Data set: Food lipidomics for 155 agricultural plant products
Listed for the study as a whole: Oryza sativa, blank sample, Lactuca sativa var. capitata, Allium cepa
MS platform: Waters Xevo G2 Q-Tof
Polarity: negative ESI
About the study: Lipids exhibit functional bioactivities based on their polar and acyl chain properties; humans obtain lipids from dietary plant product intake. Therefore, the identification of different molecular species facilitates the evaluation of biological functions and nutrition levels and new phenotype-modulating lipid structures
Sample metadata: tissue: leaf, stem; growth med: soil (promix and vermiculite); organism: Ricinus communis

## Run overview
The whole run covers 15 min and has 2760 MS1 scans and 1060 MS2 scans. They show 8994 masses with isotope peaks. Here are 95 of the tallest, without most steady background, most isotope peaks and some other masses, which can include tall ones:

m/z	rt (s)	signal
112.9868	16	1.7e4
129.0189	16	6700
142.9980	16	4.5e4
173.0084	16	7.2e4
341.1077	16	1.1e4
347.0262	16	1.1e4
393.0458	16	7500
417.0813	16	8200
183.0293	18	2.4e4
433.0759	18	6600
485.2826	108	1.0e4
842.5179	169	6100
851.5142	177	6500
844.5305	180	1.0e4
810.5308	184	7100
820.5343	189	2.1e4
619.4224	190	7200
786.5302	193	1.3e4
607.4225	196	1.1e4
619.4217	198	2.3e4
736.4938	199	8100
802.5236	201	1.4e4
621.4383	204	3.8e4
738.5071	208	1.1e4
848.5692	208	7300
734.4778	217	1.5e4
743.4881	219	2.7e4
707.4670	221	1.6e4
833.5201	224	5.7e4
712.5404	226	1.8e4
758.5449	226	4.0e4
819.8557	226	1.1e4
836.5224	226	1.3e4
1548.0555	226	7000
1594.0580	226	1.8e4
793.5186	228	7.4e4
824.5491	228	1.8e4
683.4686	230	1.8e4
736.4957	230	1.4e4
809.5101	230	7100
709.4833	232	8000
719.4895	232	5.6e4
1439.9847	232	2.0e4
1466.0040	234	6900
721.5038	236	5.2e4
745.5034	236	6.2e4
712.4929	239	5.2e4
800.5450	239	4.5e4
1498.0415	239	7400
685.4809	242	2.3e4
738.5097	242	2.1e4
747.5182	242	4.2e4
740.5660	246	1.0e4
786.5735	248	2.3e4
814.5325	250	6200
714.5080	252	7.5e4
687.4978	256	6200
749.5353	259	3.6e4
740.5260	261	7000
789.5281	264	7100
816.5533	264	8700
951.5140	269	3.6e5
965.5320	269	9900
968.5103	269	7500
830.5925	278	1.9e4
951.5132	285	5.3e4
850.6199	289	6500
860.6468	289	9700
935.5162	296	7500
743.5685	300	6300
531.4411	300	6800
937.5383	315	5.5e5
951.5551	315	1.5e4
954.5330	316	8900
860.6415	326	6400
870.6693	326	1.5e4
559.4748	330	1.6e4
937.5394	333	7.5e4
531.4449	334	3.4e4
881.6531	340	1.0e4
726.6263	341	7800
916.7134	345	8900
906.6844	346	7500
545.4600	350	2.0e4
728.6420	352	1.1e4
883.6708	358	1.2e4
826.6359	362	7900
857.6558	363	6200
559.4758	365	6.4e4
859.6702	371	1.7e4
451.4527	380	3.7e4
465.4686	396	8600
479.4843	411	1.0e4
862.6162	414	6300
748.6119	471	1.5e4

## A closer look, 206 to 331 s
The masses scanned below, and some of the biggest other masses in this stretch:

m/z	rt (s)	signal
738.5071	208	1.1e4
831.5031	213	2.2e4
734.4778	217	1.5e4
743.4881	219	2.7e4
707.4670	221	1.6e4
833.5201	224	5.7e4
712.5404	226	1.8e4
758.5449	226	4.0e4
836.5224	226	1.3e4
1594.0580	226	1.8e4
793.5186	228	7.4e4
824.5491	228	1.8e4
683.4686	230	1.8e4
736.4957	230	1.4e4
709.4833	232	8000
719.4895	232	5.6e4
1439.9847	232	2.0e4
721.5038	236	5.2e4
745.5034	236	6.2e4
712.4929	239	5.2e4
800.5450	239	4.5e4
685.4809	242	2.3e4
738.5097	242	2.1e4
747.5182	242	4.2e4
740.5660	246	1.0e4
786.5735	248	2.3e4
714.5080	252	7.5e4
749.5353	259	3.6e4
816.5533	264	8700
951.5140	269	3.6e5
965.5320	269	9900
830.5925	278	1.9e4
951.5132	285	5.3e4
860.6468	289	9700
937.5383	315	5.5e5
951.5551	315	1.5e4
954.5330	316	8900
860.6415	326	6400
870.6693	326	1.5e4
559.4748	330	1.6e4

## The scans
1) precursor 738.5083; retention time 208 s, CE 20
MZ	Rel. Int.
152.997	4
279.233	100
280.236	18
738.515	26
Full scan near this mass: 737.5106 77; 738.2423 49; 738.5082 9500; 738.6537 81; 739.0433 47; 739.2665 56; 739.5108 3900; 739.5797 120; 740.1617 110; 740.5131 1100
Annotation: C41H73NO8P-; most likely C41H74NO8P as [M-H]-. No structure assigned. Confidence 0.99.
Fragment ions: 738.515 C41H73NO8P- precursor | 279.233 C18H31O2- | 152.997 C3H6O5P-

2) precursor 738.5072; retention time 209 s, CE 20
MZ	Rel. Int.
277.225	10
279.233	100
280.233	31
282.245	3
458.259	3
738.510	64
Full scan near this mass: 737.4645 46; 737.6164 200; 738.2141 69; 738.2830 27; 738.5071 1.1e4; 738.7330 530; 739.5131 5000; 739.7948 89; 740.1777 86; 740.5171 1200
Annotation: C41H73NO8P-; most likely C41H74NO8P as [M-H]-. No structure assigned. Confidence 0.98.
Fragment ions: 738.510 C41H73NO8P- precursor | 279.233 C18H31O2-

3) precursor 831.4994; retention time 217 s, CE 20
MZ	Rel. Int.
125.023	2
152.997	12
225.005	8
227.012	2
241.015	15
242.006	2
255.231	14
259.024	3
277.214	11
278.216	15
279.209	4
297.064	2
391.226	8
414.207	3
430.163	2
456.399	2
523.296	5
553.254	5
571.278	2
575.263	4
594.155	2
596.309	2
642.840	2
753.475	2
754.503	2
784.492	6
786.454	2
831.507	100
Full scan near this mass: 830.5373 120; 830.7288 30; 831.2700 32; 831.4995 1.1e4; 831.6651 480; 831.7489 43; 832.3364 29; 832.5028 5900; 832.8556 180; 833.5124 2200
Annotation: Probably PI 34:3, C43H77O13P, as [M-H]-. Confidence 0.88.
Fragment ions: 831.507 C43H76O13P- precursor | 596.309 C31H49O9P-• | 575.263 C27H44O11P- | 456.399 C31H52O2-• | 414.207 C24H30O6-• | 279.209 C14H32O3P- | 255.231 C16H31O2- | 242.006 C9H6O8-• | 225.005 C9H5O7-

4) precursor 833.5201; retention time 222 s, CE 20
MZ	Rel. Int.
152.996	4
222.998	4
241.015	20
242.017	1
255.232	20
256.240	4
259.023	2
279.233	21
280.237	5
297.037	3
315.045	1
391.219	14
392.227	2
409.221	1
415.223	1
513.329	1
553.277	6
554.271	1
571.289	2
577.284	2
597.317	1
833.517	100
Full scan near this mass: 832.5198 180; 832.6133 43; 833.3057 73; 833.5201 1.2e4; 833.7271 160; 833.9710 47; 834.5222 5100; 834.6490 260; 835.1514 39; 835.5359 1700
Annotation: Ion formula C43H78O13P-; adduct and structure open. Confidence 1.00.
Fragment ions: 833.517 C43H78O13P- precursor | 571.289 C25H48O12P- | 553.277 C25H46O11P- | 415.223 C21H36O6P- | 297.037 C9H14O9P- | 279.233 C18H31O2- | 255.232 C16H31O2- | 152.996 C3H6O5P-

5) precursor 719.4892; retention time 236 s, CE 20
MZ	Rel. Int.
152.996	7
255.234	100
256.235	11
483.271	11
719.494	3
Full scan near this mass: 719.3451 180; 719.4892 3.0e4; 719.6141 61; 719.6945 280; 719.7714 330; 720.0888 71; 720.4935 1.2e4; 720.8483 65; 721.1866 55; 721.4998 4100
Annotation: C38H72O10P-; most likely C38H73O10P as [M-H]-. No structure assigned. Confidence 0.96.
Fragment ions: 719.494 C38H72O10P- precursor | 483.271 C22H44O9P- | 255.234 C16H31O2- | 152.996 C3H6O5P-

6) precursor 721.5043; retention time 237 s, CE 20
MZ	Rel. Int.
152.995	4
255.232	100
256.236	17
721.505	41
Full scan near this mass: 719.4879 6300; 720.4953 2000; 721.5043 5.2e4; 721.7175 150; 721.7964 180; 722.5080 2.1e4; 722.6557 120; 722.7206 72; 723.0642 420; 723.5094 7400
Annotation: phosphatidylglycerol (or its isomer BMP); PG 16:0_16:0; C38H75O10P; [M-H]-. The spectrum gives chain length, not branching or attachment site.
Fragment ions: 721.505 C38H74O10P- precursor | 255.232 C16H31O2- | 152.995 C3H6O5P-

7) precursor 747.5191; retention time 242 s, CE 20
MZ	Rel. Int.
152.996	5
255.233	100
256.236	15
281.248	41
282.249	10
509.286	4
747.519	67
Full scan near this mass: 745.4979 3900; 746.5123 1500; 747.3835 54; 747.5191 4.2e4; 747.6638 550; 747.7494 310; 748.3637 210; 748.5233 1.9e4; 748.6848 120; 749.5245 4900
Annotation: PG 16:0_18:1, C40H77O10P, [M-H]-; phosphatidylglycerol (or its isomer BMP) by its class-specific fragments.
Fragment ions: 747.519 C40H76O10P- precursor | 281.248 C18H33O2- | 255.233 C16H31O2- | 152.996 C3H6O5P-

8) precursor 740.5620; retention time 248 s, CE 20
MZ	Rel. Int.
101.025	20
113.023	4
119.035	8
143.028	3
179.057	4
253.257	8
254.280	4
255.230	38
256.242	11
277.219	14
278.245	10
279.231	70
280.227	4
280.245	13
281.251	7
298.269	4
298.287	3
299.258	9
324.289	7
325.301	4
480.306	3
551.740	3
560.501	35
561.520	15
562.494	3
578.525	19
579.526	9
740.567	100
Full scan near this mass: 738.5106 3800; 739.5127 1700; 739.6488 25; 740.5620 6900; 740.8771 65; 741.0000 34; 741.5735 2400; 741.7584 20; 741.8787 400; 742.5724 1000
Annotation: Mass differences fit C6H12O6 to 560.501. By mass alone: 101.025 C4H5O3-. Formula: undetermined. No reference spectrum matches.

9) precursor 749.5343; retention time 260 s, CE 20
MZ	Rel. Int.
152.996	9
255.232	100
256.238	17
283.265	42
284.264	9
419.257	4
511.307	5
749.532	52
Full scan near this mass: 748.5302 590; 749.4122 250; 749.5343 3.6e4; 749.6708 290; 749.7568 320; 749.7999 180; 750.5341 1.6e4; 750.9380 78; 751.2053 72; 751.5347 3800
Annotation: The fragments point to phosphatidylglycerol (or its isomer BMP): PG 16:0_18:0, C40H79O10P, [M-H]-. Branching and the place of the chain on the backbone are not determined.
Fragment ions: 749.532 C40H78O10P- precursor | 511.307 C24H48O9P- | 283.265 C18H35O2- | 255.232 C16H31O2- | 152.996 C3H6O5P-

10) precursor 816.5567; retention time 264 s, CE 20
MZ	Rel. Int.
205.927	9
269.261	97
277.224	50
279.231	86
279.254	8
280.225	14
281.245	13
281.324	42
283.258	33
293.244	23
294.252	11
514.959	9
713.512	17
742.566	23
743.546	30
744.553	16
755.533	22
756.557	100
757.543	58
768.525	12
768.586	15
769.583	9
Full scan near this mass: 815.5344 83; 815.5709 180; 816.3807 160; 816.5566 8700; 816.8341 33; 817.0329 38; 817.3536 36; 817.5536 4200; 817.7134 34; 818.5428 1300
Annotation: Best ion formula, uncertain: C47H79NO8P-. The call may need more than this one scan.

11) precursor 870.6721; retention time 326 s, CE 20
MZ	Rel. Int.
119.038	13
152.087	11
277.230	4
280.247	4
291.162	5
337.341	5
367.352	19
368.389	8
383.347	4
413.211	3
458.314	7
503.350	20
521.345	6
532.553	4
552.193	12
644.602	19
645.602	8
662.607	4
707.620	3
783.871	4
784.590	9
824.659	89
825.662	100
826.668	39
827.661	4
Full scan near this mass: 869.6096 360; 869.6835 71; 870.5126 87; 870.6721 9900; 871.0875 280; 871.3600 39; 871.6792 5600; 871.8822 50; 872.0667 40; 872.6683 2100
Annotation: Ion formula C49H92NO11-; adduct and structure open. Much of the strong signal is not assigned to this ion.

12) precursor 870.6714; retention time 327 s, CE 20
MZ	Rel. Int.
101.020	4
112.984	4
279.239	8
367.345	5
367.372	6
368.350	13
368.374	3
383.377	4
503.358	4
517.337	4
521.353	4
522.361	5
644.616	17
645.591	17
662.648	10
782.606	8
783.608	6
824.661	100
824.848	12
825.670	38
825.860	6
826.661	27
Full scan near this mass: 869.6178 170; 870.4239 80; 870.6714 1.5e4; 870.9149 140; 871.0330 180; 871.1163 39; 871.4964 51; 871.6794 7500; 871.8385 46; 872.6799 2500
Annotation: Best ion formula, uncertain: C49H92NO11-. Confidence 0.84.
Fragment ions: 825.670 C48H91NO9-• | 824.661 C48H90NO9- (loss of CH2O2) | 662.648 C43H84NO3- | 522.361 C26H52NO9- | 517.337 C27H49O9- | 503.358 C27H51O8-

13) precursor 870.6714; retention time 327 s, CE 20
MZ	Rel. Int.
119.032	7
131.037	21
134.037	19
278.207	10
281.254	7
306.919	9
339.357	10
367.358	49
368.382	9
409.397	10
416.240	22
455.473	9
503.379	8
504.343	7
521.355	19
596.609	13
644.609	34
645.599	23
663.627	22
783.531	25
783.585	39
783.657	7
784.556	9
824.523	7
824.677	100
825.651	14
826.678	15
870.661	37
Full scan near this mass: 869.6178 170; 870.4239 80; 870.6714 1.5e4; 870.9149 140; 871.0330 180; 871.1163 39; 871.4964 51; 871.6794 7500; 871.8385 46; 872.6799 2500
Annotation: Best ion formula, uncertain: C49H92NO11-. Confidence 0.59.
Fragment ions: 870.661 C49H92NO11- precursor | 826.678 C48H92NO9- (loss of CO2) | 825.651 C48H89O10- (loss of CH3NO) | 784.556 C43H78NO11- (loss of C6H14) | 783.585 C44H81NO10-• | 663.627 C43H83O4- | 367.358 C24H47O2- | 134.037 C8H6O2-• | 131.037 C8H5NO-•

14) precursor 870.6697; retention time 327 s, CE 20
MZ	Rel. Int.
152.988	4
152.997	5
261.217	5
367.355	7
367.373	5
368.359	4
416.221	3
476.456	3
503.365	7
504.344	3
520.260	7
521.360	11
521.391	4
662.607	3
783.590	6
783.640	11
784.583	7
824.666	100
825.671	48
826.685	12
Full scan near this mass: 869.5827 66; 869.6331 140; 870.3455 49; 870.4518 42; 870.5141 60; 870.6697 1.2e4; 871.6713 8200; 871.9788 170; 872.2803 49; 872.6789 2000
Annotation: Best ion formula, uncertain: C49H92NO11-. Confidence 0.88.
Fragment ions: 824.666 C48H90NO9- (loss of CH2O2) | 783.640 C46H87O9- (loss of C3H5NO2)

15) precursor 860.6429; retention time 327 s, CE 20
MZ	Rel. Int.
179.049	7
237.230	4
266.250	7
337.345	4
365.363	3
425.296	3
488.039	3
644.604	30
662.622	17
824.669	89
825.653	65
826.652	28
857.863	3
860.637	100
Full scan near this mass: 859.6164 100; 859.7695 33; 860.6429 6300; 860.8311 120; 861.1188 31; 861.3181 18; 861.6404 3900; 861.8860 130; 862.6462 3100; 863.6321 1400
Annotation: Mass differences fit H2S to 826.652, HCl to 824.669. Formula: undetermined. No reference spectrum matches.

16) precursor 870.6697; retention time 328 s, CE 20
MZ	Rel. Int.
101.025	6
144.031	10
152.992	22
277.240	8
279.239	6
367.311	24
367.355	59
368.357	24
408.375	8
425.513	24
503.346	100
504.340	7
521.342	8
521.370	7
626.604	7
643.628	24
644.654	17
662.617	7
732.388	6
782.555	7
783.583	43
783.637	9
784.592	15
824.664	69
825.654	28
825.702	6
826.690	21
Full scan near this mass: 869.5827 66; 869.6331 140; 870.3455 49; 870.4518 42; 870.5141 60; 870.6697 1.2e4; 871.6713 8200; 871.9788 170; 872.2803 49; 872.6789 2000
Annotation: Best ion formula, uncertain: C49H92NO11-. Confidence 0.77.
Fragment ions: 824.664 C48H90NO9- (loss of CH2O2) | 784.592 C44H82NO10- (loss of C5H10O) | 783.637 C46H87O9- (loss of C3H5NO2) | 783.583 C44H81NO10-• | 521.370 C27H53O9- | 367.355 C24H47O2- | 277.240 C15H33O4- | 144.031 C5H6NO4- | 101.025 C4H5O3-

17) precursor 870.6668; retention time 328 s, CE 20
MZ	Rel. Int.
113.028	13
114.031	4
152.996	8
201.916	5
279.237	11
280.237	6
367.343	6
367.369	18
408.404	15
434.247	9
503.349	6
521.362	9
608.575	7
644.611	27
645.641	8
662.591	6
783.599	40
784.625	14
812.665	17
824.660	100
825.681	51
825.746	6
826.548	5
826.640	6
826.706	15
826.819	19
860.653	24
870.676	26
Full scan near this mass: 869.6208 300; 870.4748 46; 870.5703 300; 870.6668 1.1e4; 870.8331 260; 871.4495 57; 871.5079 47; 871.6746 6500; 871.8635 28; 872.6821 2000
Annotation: Best ion formula, uncertain: C49H92NO11-. Confidence 0.80.
Fragment ions: 870.676 C49H92NO11- precursor | 826.640 C47H88NO10- (loss of C2H4O) | 824.660 C48H90NO9- (loss of CH2O2) | 812.665 C47H90NO9- (loss of C2H2O2) | 784.625 C45H86NO9- (loss of C4H6O2) | 783.599 C45H83O10- (loss of C4H9NO) | 662.591 C38H80NO7-

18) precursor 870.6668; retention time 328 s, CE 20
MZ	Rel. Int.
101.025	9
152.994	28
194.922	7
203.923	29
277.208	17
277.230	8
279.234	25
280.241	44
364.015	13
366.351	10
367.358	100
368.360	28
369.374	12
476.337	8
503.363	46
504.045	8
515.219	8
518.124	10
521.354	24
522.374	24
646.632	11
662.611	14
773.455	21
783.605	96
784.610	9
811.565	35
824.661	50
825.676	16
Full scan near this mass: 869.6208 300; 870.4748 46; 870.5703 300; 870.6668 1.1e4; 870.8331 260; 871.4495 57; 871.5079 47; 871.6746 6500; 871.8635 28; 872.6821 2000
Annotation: Best ion formula, uncertain: C49H92NO11-. Confidence 0.80.
Fragment ions: 825.676 C48H91NO9-• | 824.661 C48H90NO9- (loss of CH2O2) | 783.605 C45H83O10- (loss of C4H9NO) | 662.611 C42H80NO4- | 646.632 C46H80N- | 476.337 C28H46NO5- | 369.374 C24H49O2- | 367.358 C24H47O2- | 279.234 C18H31O2- | 101.025 C4H5O3-

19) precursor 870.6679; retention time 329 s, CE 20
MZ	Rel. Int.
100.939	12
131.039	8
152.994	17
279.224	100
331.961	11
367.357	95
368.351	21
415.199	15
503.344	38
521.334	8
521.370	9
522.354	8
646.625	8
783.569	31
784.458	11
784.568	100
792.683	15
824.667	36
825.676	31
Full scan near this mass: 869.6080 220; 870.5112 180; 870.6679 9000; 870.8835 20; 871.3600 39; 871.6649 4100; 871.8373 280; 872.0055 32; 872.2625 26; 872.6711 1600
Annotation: Best ion formula, uncertain: C49H92NO11-. Confidence 0.75.
Fragment ions: 825.676 C48H91NO9-• | 824.667 C48H90NO9- (loss of CH2O2) | 784.568 C44H80O11-• | 521.370 C27H53O9- | 521.334 C26H49O10- | 415.199 C20H31O9- | 368.351 C23H46NO2- | 367.357 C24H47O2-

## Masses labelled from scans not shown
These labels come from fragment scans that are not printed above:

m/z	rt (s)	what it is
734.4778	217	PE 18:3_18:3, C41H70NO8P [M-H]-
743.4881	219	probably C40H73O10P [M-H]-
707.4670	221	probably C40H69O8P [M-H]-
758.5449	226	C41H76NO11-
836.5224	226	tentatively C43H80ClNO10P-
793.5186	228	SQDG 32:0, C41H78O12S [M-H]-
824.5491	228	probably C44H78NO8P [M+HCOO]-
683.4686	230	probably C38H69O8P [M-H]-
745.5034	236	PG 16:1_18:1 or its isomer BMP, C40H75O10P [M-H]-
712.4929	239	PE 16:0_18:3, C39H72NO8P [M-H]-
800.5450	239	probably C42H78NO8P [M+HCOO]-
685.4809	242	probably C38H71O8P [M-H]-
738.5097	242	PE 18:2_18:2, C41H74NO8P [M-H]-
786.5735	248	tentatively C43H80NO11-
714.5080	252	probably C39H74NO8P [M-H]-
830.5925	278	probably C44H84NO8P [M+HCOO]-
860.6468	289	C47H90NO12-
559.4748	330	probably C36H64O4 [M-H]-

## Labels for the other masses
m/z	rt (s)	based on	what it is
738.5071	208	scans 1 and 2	probably C41H74NO8P [M-H]-
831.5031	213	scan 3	likely PI 34:3, C43H77O13P [M-H]-
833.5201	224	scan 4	C43H78O13P-
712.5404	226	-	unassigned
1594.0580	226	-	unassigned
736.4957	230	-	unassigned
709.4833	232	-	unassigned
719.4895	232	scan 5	probably C38H73O10P [M-H]-
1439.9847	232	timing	probably [2M-H]- of the molecule that gives 719.4895 (C38H73O10P)
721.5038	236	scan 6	PG 16:0_16:0 or its isomer BMP, C38H75O10P [M-H]-
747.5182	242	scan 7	PG 16:0_18:1 or its isomer BMP, C40H77O10P [M-H]-
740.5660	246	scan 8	unassigned
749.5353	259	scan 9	PG 16:0_18:0 or its isomer BMP, C40H79O10P [M-H]-
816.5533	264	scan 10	tentatively C47H79NO8P-
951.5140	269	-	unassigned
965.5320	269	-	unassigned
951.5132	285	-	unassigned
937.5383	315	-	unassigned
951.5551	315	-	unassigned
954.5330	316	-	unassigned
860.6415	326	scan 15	unassigned
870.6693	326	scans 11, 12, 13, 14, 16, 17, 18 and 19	probably C49H92NO11- (the spectrum may be mixed)

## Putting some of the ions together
- At 232 s, 2 masses probably come from one molecule, C38H73O10P: 719.4895 [M-H]- and 1439.9847 [2M-H]-.